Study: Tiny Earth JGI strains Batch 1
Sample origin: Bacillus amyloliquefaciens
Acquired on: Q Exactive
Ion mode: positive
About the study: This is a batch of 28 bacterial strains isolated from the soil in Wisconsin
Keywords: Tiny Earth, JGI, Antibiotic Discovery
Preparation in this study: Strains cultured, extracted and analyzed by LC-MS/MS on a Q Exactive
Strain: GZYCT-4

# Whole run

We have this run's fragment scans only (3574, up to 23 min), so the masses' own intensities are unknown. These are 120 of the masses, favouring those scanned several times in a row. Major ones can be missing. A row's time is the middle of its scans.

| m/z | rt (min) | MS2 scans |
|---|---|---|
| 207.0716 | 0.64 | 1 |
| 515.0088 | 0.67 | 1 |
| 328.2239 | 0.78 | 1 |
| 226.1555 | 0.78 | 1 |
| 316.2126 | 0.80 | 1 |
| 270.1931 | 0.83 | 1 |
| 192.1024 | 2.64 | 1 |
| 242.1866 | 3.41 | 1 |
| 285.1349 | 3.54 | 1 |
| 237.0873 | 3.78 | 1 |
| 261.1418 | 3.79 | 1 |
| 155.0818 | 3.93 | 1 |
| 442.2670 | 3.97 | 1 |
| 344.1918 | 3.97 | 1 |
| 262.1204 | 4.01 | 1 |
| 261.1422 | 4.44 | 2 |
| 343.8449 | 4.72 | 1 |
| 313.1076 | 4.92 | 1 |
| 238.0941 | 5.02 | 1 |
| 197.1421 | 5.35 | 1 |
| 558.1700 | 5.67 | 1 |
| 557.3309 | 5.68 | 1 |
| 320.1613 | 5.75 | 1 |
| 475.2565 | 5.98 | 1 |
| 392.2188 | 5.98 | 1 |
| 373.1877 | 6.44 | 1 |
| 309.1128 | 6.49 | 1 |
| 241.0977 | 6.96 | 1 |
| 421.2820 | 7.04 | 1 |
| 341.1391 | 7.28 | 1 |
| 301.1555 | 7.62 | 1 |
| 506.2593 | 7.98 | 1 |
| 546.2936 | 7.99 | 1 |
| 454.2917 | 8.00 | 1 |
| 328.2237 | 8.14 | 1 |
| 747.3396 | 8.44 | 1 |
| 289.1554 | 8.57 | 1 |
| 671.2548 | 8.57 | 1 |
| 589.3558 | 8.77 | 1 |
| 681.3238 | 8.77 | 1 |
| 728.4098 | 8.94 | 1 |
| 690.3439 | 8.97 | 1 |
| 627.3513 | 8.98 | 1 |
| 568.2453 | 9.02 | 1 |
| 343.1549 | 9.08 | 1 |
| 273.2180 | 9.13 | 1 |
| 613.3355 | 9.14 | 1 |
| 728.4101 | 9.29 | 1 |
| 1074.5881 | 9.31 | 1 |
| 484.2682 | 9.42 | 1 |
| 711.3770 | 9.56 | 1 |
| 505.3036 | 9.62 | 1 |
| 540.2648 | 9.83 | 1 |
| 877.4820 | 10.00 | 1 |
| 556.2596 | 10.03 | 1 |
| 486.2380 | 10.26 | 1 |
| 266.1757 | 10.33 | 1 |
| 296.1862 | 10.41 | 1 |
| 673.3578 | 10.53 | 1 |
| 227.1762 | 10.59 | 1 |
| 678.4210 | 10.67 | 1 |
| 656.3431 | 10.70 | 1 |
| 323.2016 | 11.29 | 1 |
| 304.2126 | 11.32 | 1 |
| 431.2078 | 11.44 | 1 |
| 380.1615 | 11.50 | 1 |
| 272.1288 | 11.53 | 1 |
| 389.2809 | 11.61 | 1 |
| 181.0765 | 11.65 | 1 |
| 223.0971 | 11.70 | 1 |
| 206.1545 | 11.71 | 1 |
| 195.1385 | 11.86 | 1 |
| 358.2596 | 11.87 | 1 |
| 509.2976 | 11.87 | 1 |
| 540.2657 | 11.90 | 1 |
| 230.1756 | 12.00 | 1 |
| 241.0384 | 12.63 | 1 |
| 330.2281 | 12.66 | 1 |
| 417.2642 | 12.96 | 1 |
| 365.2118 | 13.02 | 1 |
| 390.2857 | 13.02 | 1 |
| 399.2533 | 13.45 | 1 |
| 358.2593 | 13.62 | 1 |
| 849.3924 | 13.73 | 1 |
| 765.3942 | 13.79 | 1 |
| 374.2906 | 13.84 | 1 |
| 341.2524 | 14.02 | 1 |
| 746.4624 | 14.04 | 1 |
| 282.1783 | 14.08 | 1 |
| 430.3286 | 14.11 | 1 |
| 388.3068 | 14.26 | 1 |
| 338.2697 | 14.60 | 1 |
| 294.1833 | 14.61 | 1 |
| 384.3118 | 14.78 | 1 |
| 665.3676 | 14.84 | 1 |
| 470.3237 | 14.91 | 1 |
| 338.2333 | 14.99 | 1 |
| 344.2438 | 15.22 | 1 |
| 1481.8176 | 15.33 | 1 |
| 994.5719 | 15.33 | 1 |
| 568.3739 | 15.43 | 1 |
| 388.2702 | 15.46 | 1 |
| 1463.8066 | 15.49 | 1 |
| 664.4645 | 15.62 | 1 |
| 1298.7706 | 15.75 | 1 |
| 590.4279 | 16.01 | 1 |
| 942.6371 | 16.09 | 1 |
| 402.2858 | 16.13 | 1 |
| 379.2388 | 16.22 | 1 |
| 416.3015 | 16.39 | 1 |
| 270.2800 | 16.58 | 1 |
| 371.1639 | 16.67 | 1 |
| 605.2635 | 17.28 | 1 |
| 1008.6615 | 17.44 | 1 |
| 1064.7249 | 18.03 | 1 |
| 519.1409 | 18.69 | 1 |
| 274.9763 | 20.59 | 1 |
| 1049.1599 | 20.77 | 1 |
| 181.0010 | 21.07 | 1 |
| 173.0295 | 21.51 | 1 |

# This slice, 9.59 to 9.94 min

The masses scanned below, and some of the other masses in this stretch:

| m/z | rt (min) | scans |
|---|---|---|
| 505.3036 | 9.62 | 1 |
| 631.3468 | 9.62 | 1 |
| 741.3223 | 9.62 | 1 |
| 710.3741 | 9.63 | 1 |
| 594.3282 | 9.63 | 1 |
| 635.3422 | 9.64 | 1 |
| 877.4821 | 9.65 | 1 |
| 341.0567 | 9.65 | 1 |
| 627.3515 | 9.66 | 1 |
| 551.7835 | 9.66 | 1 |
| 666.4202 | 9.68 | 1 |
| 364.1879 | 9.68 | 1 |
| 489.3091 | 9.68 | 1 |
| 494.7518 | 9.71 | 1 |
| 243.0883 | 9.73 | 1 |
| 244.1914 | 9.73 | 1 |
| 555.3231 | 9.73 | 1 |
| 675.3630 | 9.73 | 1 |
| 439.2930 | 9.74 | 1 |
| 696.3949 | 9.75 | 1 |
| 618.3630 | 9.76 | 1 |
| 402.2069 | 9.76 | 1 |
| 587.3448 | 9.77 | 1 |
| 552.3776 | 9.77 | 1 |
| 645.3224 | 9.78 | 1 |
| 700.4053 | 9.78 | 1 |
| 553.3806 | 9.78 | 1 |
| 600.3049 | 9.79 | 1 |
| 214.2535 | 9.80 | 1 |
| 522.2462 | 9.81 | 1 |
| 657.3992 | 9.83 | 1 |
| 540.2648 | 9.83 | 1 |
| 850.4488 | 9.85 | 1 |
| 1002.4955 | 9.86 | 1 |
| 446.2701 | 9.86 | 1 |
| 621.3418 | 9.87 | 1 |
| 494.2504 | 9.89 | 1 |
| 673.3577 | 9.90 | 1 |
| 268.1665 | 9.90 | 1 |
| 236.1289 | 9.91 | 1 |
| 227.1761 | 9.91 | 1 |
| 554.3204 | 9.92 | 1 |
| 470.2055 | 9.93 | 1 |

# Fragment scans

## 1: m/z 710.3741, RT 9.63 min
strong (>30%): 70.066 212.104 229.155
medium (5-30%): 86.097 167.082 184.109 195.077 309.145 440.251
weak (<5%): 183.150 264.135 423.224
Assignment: Ion C32H52N7O11+, likely [M+H]+ of C32H51N7O11; structure open. Estimated probability 0.98.
Fragment ions: 70.066 C4H8N+; 86.097 C5H12N+; 167.082 C8H11N2O2+; 183.150 C10H19N2O+; 184.109 C8H14N3O2+; 195.077 C9H11N2O3+; 212.104 C9H14N3O3+; 229.155 C11H21N2O3+; 264.135 C13H18N3O3+; 309.145 C15H21N2O5+

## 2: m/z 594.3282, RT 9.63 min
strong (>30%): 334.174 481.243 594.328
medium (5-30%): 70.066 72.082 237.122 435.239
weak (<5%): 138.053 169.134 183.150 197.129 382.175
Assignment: Ion C30H45N5NaO6+, likely [M+Na]+ of C30H45N5O6; structure open. Estimated probability 0.97. Likely class: Polypeptides.
Candidates for C30H45N5O6 [M+Na]+, with the chance of each: CCC(C)C(NC(=O)C(Cc1ccccc1)NC(=O)C1CCCN1C(=O)C1CCCN1C(=O)C(N)C(C)C)C(=O)O (in silico) 0.09; CC(C)CC(NC(=O)C(Cc1ccccc1)NC(=O)C1CCCN1C(=O)C1CCCN1C(=O)C(N)C(C)C)C(=O)O 0.08; none of these 0.83
Fragment ions: 70.066 C4H8N+; 72.082 C4H10N+; 138.053 C5H9NNaO2+; 169.134 C9H17N2O+; 183.150 C10H19N2O+; 197.129 C10H17N2O2+; 237.122 C10H18N2NaO3+; 435.239 C23H32N4NaO3+; 481.243 C24H34N4NaO5+; 594.328 C30H45N5NaO6+ precursor

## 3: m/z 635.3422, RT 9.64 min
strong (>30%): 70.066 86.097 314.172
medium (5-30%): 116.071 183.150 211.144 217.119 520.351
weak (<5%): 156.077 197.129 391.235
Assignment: Ion C30H47N6O9+, likely [M+H]+ of C30H46N6O9; structure open. Estimated probability 0.77.
Candidates for C30H46N6O9 [M+H]+, with the chance of each: CC(C)CC(NC(=O)C1CCCN1C(=O)C1CCC(=O)N1)C(=O)N1CCCC1C(=O)N1CCCC1C(=O)NC(C(=O)O)C(C)O (in silico) 0.12; none of these 0.88
Fragment ions: 70.066 C4H8N+; 86.097 C5H12N+; 116.071 C5H10NO2+; 156.077 C6H10N3O2+; 183.150 C10H19N2O+; 197.129 C10H17N2O2+; 211.144 C11H19N2O2+; 217.119 C9H17N2O4+; 314.172 C14H24N3O5+; 520.351 C27H46N5O5+

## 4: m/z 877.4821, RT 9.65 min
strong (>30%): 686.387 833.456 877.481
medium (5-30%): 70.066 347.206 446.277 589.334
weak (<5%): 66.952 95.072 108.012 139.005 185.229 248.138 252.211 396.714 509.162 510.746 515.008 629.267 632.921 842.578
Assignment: [M+Na]+ of C43H66N8O10; a weak lead is CC(C)C(NC(=O)C(NC(=O)C1CCCN1C(=O)C(N)C(C)O)C(C)C)C(=O)NC(C(=O)N1CCCC1C(=O)N1CCCC1C(=O)NC(Cc1ccccc1)C(=O)O)C(C)C or something close to it. Estimated probability 0.52.
Candidates for C43H66N8O10 [M+Na]+, with the chance of each: CC(C)C(NC(=O)C(NC(=O)C1CCCN1C(=O)C(N)C(C)O)C(C)C)C(=O)NC(C(=O)N1CCCC1C(=O)N1CCCC1C(=O)NC(Cc1ccccc1)C(=O)O)C(C)C 0.29; none of these 0.71
Fragment ions: 70.066 C4H8N+; 248.138 C11H19N3NaO2+; 509.162 C18H26N6NaO10+; 629.267 C26H38N8NaO9+; 686.387 C32H53N7NaO8+; 833.456 C41H62N8NaO9+ (C2H4O lost); 877.481 C43H66N8NaO10+ precursor

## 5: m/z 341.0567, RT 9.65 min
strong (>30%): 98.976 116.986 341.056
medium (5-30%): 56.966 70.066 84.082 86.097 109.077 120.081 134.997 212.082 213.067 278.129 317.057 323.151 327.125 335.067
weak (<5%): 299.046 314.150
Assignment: Fragments with one fitting formula: 120.081 C8H10N+, 109.077 C6H9N2+, 86.097 C5H12N+, 84.082 C5H10N+. Often a marker: 84.082 (lysine or pipecolate immonium); isomers are possible. Formula: undetermined. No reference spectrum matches.

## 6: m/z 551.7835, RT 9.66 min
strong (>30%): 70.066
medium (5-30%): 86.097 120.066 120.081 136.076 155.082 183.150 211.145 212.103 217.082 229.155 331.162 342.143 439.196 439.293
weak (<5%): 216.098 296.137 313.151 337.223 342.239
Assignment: Fragments with one fitting formula: 155.082 C7H11N2O2+, 136.076 C8H10NO+, 120.081 C8H10N+, 120.066 C4H10NO3+, 86.097 C5H12N+. Often a marker: 86.097 (leucine or isoleucine immonium); isomers are possible. Formula: undetermined. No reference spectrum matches.

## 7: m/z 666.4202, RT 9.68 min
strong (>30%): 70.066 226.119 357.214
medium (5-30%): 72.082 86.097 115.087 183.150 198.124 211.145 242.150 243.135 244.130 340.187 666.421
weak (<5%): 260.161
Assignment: Ion C32H56N7O8+, likely [M+H]+ of C32H55N7O8; structure open. Estimated probability 0.98.
Fragment ions: 70.066 C4H8N+; 72.082 C4H10N+; 86.097 C5H12N+; 115.087 C5H11N2O+; 183.150 C10H19N2O+; 198.124 C9H16N3O2+; 211.145 C11H19N2O2+; 226.119 C10H16N3O3+; 242.150 C11H20N3O3+; 243.135 C11H19N2O4+; 244.130 C10H18N3O4+; 260.161 C11H22N3O4+; 340.187 C16H26N3O5+; 357.214 C16H29N4O5+; 666.421 C32H56N7O8+ precursor

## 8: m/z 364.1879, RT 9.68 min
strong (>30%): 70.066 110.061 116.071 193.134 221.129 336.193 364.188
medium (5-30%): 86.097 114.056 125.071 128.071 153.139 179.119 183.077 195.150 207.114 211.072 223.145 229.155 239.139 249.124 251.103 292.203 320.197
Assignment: Composition C18H26N3O5+; not identified further. Estimated probability 0.92.
Fragment ions: 70.066 C4H8N+; 86.097 C5H12N+; 110.061 C6H8NO+; 114.056 C5H8NO2+; 116.071 C5H10NO2+; 125.071 C6H9N2O+; 128.071 C6H10NO2+; 153.139 C9H17N2+; 179.119 C10H15N2O+; 183.077 C8H11N2O3+; 193.134 C11H17N2O+; 195.150 C11H19N2O+; 207.114 C11H15N2O2+; 211.072 C9H11N2O4+; 221.129 C12H17N2O2+; 223.145 C12H19N2O2+; 229.155 C11H21N2O3+; 239.139 C12H19N2O3+; 249.124 C13H17N2O3+; 251.103 C12H15N2O4+; 292.203 C16H26N3O2+ (C2O3 lost); 320.197 C17H26N3O3+ (CO2 lost); 336.193 C17H26N3O4+ (CO lost); 364.188 C18H26N3O5+ precursor

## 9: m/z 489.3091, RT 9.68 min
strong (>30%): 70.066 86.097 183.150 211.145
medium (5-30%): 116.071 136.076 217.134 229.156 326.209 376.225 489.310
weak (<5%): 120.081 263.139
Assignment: Ion C26H41N4O5+, likely [M+H]+ of C26H40N4O5; structure open. Estimated probability 0.97.
Candidates for C26H40N4O5 [M+H]+, with the chance of each: CCC(C)C(NC(=O)C(NC(=O)C1CCCN1C(=O)C(N)Cc1ccccc1)C(C)CC)C(=O)O (in silico) 0.08; CCC(C)C(NC(=O)C1CCCN1C(=O)C(N)Cc1ccccc1)C(=O)NC(CC(C)C)C(=O)O (in silico) 0.04; CCC(C)C(NC(=O)C(CC(C)C)NC(=O)C1CCCN1C(=O)C(N)Cc1ccccc1)C(=O)O (in silico) 0.03; none of these 0.85
Fragment ions: 70.066 C4H8N+; 86.097 C5H12N+; 116.071 C5H10NO2+; 120.081 C8H10N+; 136.076 C8H10NO+; 183.150 C10H19N2O+; 211.145 C11H19N2O2+; 217.134 C13H17N2O+; 229.156 C11H21N2O3+; 263.139 C14H19N2O3+; 326.209 C16H28N3O4+; 376.225 C20H30N3O4+; 489.310 C26H41N4O5+ precursor

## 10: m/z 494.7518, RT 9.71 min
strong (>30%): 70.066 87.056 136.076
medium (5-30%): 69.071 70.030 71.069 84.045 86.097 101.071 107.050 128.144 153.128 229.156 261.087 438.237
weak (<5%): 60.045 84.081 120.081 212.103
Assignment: Fragments with one fitting formula: 153.128 C10H17O+, 136.076 C8H10NO+, 128.144 C8H18N+, 107.050 C7H7O+, 101.071 C4H9N2O+, 87.056 C3H7N2O+, 86.097 C5H12N+, 84.045 C4H6NO+, 70.030 C3H4NO+. Often a marker: 136.076 (tyrosine immonium), 86.097 (leucine or isoleucine immonium), 84.045 (glutamate or glutamine fragment); isomers are possible. Formula: undetermined. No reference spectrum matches.

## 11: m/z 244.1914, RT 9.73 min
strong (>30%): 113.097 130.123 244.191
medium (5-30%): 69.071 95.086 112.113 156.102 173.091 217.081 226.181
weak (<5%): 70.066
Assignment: Ion C13H26NO3+, likely [M+H]+ of C13H25NO3; structure open. Estimated probability 0.97.
Candidates for C13H25NO3 [M+H]+, with the chance of each: 6-hydroxy-N-(6-oxoheptyl)hexanamide, CC(=O)CCCCCNC(=O)CCCCCO 0.50; none of these 0.50
Fragment ions: 69.071 C5H9+; 70.066 C4H8N+; 95.086 C7H11+; 112.113 C7H14N+; 113.097 C7H13O+; 130.123 C7H16NO+; 156.102 C8H14NO2+ (C5H12O lost); 226.181 C13H24NO2+ (H2O lost); 244.191 C13H26NO3+ precursor

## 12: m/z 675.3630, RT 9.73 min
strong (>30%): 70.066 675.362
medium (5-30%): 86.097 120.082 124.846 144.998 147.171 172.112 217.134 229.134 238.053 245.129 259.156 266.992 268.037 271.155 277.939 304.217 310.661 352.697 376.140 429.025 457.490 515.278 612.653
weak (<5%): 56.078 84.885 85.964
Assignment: Fragments with one fitting formula: 172.112 C12H14N+, 120.082 C8H10N+, 86.097 C5H12N+. Formula: undetermined. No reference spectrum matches.

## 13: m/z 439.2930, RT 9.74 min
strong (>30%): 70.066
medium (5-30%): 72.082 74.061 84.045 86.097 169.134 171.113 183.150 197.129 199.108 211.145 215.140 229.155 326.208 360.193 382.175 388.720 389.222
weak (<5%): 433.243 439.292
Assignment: Ion C22H39N4O5+, likely [M+H]+ of C22H38N4O5; structure open. This scan alone may not settle the call. Estimated probability 0.92.
Fragment ions: 70.066 C4H8N+; 72.082 C4H10N+; 74.061 C3H8NO+; 84.045 C4H6NO+; 86.097 C5H12N+; 169.134 C9H17N2O+; 171.113 C8H15N2O2+; 183.150 C10H19N2O+; 197.129 C10H17N2O2+; 199.108 C9H15N2O3+; 211.145 C11H19N2O2+; 215.140 C10H19N2O3+; 229.155 C11H21N2O3+; 326.208 C16H28N3O4+; 439.292 C22H39N4O5+ precursor

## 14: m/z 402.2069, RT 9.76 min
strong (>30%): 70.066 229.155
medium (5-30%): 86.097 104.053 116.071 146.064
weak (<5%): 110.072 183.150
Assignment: Ion C18H32N3O5S+, likely [M+H]+ of C18H31N3O5S; structure open. Estimated probability 0.99. Likely class: Carboxylic acids and derivatives.
Fragment ions: 70.066 C4H8N+; 86.097 C5H12N+; 104.053 C4H10NS+; 110.072 C5H8N3+; 116.071 C5H10NO2+; 146.064 C6H12NOS+; 183.150 C10H19N2O+; 229.155 C11H21N2O3+

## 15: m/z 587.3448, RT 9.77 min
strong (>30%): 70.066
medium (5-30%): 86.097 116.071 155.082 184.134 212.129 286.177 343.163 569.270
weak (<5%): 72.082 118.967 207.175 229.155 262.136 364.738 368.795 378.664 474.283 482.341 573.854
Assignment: Tentative composition C31H47N4O7+. This ion alone may not settle the call. Estimated probability 0.87.
Fragment ions: 70.066 C4H8N+; 72.082 C4H10N+; 86.097 C5H12N+; 116.071 C5H10NO2+; 155.082 C7H11N2O2+; 184.134 C10H18NO2+; 207.175 C14H23O+; 212.129 C11H18NO3+; 229.155 C11H21N2O3+; 262.136 C17H16N3+; 286.177 C13H24N3O4+; 343.163 C14H23N4O6+; 482.341 C29H44N3O3+

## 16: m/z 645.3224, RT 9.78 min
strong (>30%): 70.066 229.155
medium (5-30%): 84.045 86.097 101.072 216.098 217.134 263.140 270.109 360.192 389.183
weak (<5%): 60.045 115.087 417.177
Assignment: Fragments with one fitting formula: 101.072 C4H9N2O+, 86.097 C5H12N+, 84.045 C4H6NO+. Often a marker: 86.097 (leucine or isoleucine immonium); isomers are possible. Formula: undetermined. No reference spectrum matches.

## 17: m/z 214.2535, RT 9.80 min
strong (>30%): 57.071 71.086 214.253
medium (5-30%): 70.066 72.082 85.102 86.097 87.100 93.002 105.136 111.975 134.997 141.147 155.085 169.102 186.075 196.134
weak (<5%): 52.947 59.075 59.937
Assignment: Ion C14H32N+, likely [M+H]+ of C14H31N; structure open. Estimated probability 0.82. Likely class: Organonitrogen compounds.
Candidates for C14H31N [M+H]+, with the chance of each: N-methyltridecan-1-amine, CCCCCCCCCCCCCNC 0.11; N,N-Dimethyldodecylamine, CCCCCCCCCCCCN(C)C 0.03; none of these 0.86
Fragment ions: 57.071 C4H9+; 71.086 C5H11+; 72.082 C4H10N+; 85.102 C6H13+; 86.097 C5H12N+; 214.253 C14H32N+ precursor

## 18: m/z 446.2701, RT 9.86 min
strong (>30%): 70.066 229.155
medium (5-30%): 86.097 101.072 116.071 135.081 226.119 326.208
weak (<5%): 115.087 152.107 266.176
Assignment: Fragments with one fitting formula: 135.081 C9H11O+, 116.071 C5H10NO2+, 101.072 C4H9N2O+, 86.097 C5H12N+. Formula: undetermined. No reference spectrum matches.

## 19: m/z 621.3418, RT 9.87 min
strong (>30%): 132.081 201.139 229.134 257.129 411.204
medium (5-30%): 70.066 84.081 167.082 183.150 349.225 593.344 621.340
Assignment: Ion C33H45N6O6+, likely [M+H]+ of C33H44N6O6; structure open. Estimated probability 0.98.
Fragment ions: 70.066 C4H8N+; 84.081 C5H10N+; 132.081 C9H10N+; 167.082 C8H11N2O2+; 183.150 C10H19N2O+; 201.139 C13H17N2+; 229.134 C14H17N2O+; 257.129 C15H17N2O2+; 349.225 C18H29N4O3+; 411.204 C22H27N4O4+; 621.340 C33H45N6O6+ precursor

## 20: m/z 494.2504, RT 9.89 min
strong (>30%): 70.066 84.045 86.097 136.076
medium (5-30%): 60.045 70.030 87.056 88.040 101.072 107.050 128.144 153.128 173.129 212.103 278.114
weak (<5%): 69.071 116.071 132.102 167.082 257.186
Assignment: Fragments with one fitting formula: 173.129 C8H17N2O2+, 153.128 C10H17O+, 136.076 C8H10NO+, 128.144 C8H18N+, 107.050 C7H7O+, 101.072 C4H9N2O+, 88.040 C3H6NO2+, 87.056 C3H7N2O+, 86.097 C5H12N+, 84.045 C4H6NO+. Often a marker: 136.076 (tyrosine immonium), 86.097 (leucine or isoleucine immonium), 84.045 (glutamate or glutamine fragment); isomers are possible. Formula: undetermined. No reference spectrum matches.

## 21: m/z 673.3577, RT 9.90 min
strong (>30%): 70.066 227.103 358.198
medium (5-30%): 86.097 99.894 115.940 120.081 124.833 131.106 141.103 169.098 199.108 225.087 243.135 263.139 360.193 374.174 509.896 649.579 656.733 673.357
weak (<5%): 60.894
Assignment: Tentative composition C33H49N6O9+. Estimated probability 0.74.
Candidates for C33H48N6O9 [M+H]+, with the chance of each: CCC(C)C(NC(=O)C(C)NC(=O)C(Cc1ccccc1)NC(=O)C1CCCN1C(=O)C1CCCN1C(=O)CCC(N)C(=O)O)C(=O)O (in silico) 0.09; CCC(C)C(NC(=O)C1CCCN1C(=O)C(C)NC(=O)C1CCCN1C(=O)C(N)CCC(=O)O)C(=O)NC(Cc1ccccc1)C(=O)O 0.05; CCC(C)C(NC(=O)C1CCCN1C(=O)C(C)NC(=O)C1CCCN1)C(=O)NC(Cc1ccccc1)C(=O)NC(CCC(=O)O)C(=O)O (in silico) 0.04; CCC(C)C(N)C(=O)NC(Cc1ccccc1)C(=O)N1CCCC1C(=O)N1CCCC1C(=O)NC(CCC(=O)O)C(=O)NC(C)C(=O)O (in silico) 0.03; none of these 0.79
Fragment ions: 70.066 C4H8N+; 86.097 C5H12N+; 120.081 C8H10N+; 141.103 C7H13N2O+; 169.098 C8H13N2O2+; 199.108 C9H15N2O3+; 227.103 C10H15N2O4+; 243.135 C11H19N2O4+; 358.198 C16H28N3O6+; 360.193 C19H26N3O4+; 673.357 C33H49N6O9+ precursor

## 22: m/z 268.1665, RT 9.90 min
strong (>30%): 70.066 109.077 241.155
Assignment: Ion C13H22N3O3+, likely [M+H]+ of C13H21N3O3; structure open. Estimated probability 0.99. Likely class: Carboxylic acids and derivatives.
Candidates for C13H21N3O3 [M+H]+, with the chance of each: CC(C)CC(NC(=O)C1CCCN1CC#N)C(=O)O (in silico) 0.13; none of these 0.87
Fragment ions: 70.066 C4H8N+; 109.077 C6H9N2+; 241.155 C12H21N2O3+ (HCN lost)

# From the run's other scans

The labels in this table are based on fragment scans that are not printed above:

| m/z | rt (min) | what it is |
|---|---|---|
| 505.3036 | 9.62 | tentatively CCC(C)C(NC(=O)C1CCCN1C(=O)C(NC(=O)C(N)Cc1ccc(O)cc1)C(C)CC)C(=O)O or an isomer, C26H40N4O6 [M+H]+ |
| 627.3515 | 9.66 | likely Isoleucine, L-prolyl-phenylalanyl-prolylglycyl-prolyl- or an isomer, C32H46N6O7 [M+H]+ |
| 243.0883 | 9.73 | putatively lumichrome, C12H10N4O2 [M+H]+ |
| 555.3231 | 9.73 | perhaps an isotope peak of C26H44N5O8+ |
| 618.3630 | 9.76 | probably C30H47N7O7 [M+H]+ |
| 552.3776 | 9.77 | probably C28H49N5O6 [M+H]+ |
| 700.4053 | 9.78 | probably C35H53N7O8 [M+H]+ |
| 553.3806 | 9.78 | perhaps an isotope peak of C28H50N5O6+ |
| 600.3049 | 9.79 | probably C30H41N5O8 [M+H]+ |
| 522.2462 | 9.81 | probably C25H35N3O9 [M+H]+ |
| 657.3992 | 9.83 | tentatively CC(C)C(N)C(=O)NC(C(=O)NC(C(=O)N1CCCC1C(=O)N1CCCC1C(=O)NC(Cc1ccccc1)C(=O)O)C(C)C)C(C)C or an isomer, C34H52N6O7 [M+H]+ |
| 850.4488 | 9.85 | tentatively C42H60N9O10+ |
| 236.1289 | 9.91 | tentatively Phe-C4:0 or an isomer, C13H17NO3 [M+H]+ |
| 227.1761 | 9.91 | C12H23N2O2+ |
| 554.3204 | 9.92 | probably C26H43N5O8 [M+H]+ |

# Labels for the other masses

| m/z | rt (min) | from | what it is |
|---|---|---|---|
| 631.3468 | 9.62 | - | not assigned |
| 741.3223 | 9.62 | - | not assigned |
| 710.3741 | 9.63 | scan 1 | probably C32H51N7O11 [M+H]+ |
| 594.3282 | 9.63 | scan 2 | probably C30H45N5O6 [M+Na]+ |
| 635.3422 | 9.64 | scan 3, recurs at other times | probably C30H46N6O9 [M+H]+ (perhaps background, or a peak's tail) |
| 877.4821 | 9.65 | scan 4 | tentatively CC(C)C(NC(=O)C(NC(=O)C1CCCN1C(=O)C(N)C(C)O)C(C)C)C(=O)NC(C(=O)N1CCCC1C(=O)N1CCCC1C(=O)NC(Cc1ccccc1)C(=O)O)C(C)C or an isomer, C43H66N8O10 [M+Na]+ |
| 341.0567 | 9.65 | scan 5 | not assigned |
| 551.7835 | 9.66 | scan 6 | not assigned |
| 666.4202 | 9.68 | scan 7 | probably C32H55N7O8 [M+H]+ |
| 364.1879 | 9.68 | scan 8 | C18H26N3O5+ |
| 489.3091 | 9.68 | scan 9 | probably C26H40N4O5 [M+H]+ |
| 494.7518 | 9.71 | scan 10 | not assigned |
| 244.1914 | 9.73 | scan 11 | probably C13H25NO3 [M+H]+ |
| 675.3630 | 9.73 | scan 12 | not assigned |
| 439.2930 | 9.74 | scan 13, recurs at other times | probably C22H38N4O5 [M+H]+ (perhaps background, or a peak's tail) |
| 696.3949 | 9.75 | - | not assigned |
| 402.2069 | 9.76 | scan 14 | probably C18H31N3O5S [M+H]+ |
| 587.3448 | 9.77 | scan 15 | tentatively C31H47N4O7+ |
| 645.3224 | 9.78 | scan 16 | not assigned |
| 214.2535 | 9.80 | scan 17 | probably C14H31N [M+H]+ |
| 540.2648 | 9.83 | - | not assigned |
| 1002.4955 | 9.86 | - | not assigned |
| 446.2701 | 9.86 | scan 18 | not assigned |
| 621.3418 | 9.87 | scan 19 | probably C33H44N6O6 [M+H]+ |
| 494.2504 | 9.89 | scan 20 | not assigned |
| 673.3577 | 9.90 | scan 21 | tentatively C33H49N6O9+ |
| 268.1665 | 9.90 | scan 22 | probably C13H21N3O3 [M+H]+ |
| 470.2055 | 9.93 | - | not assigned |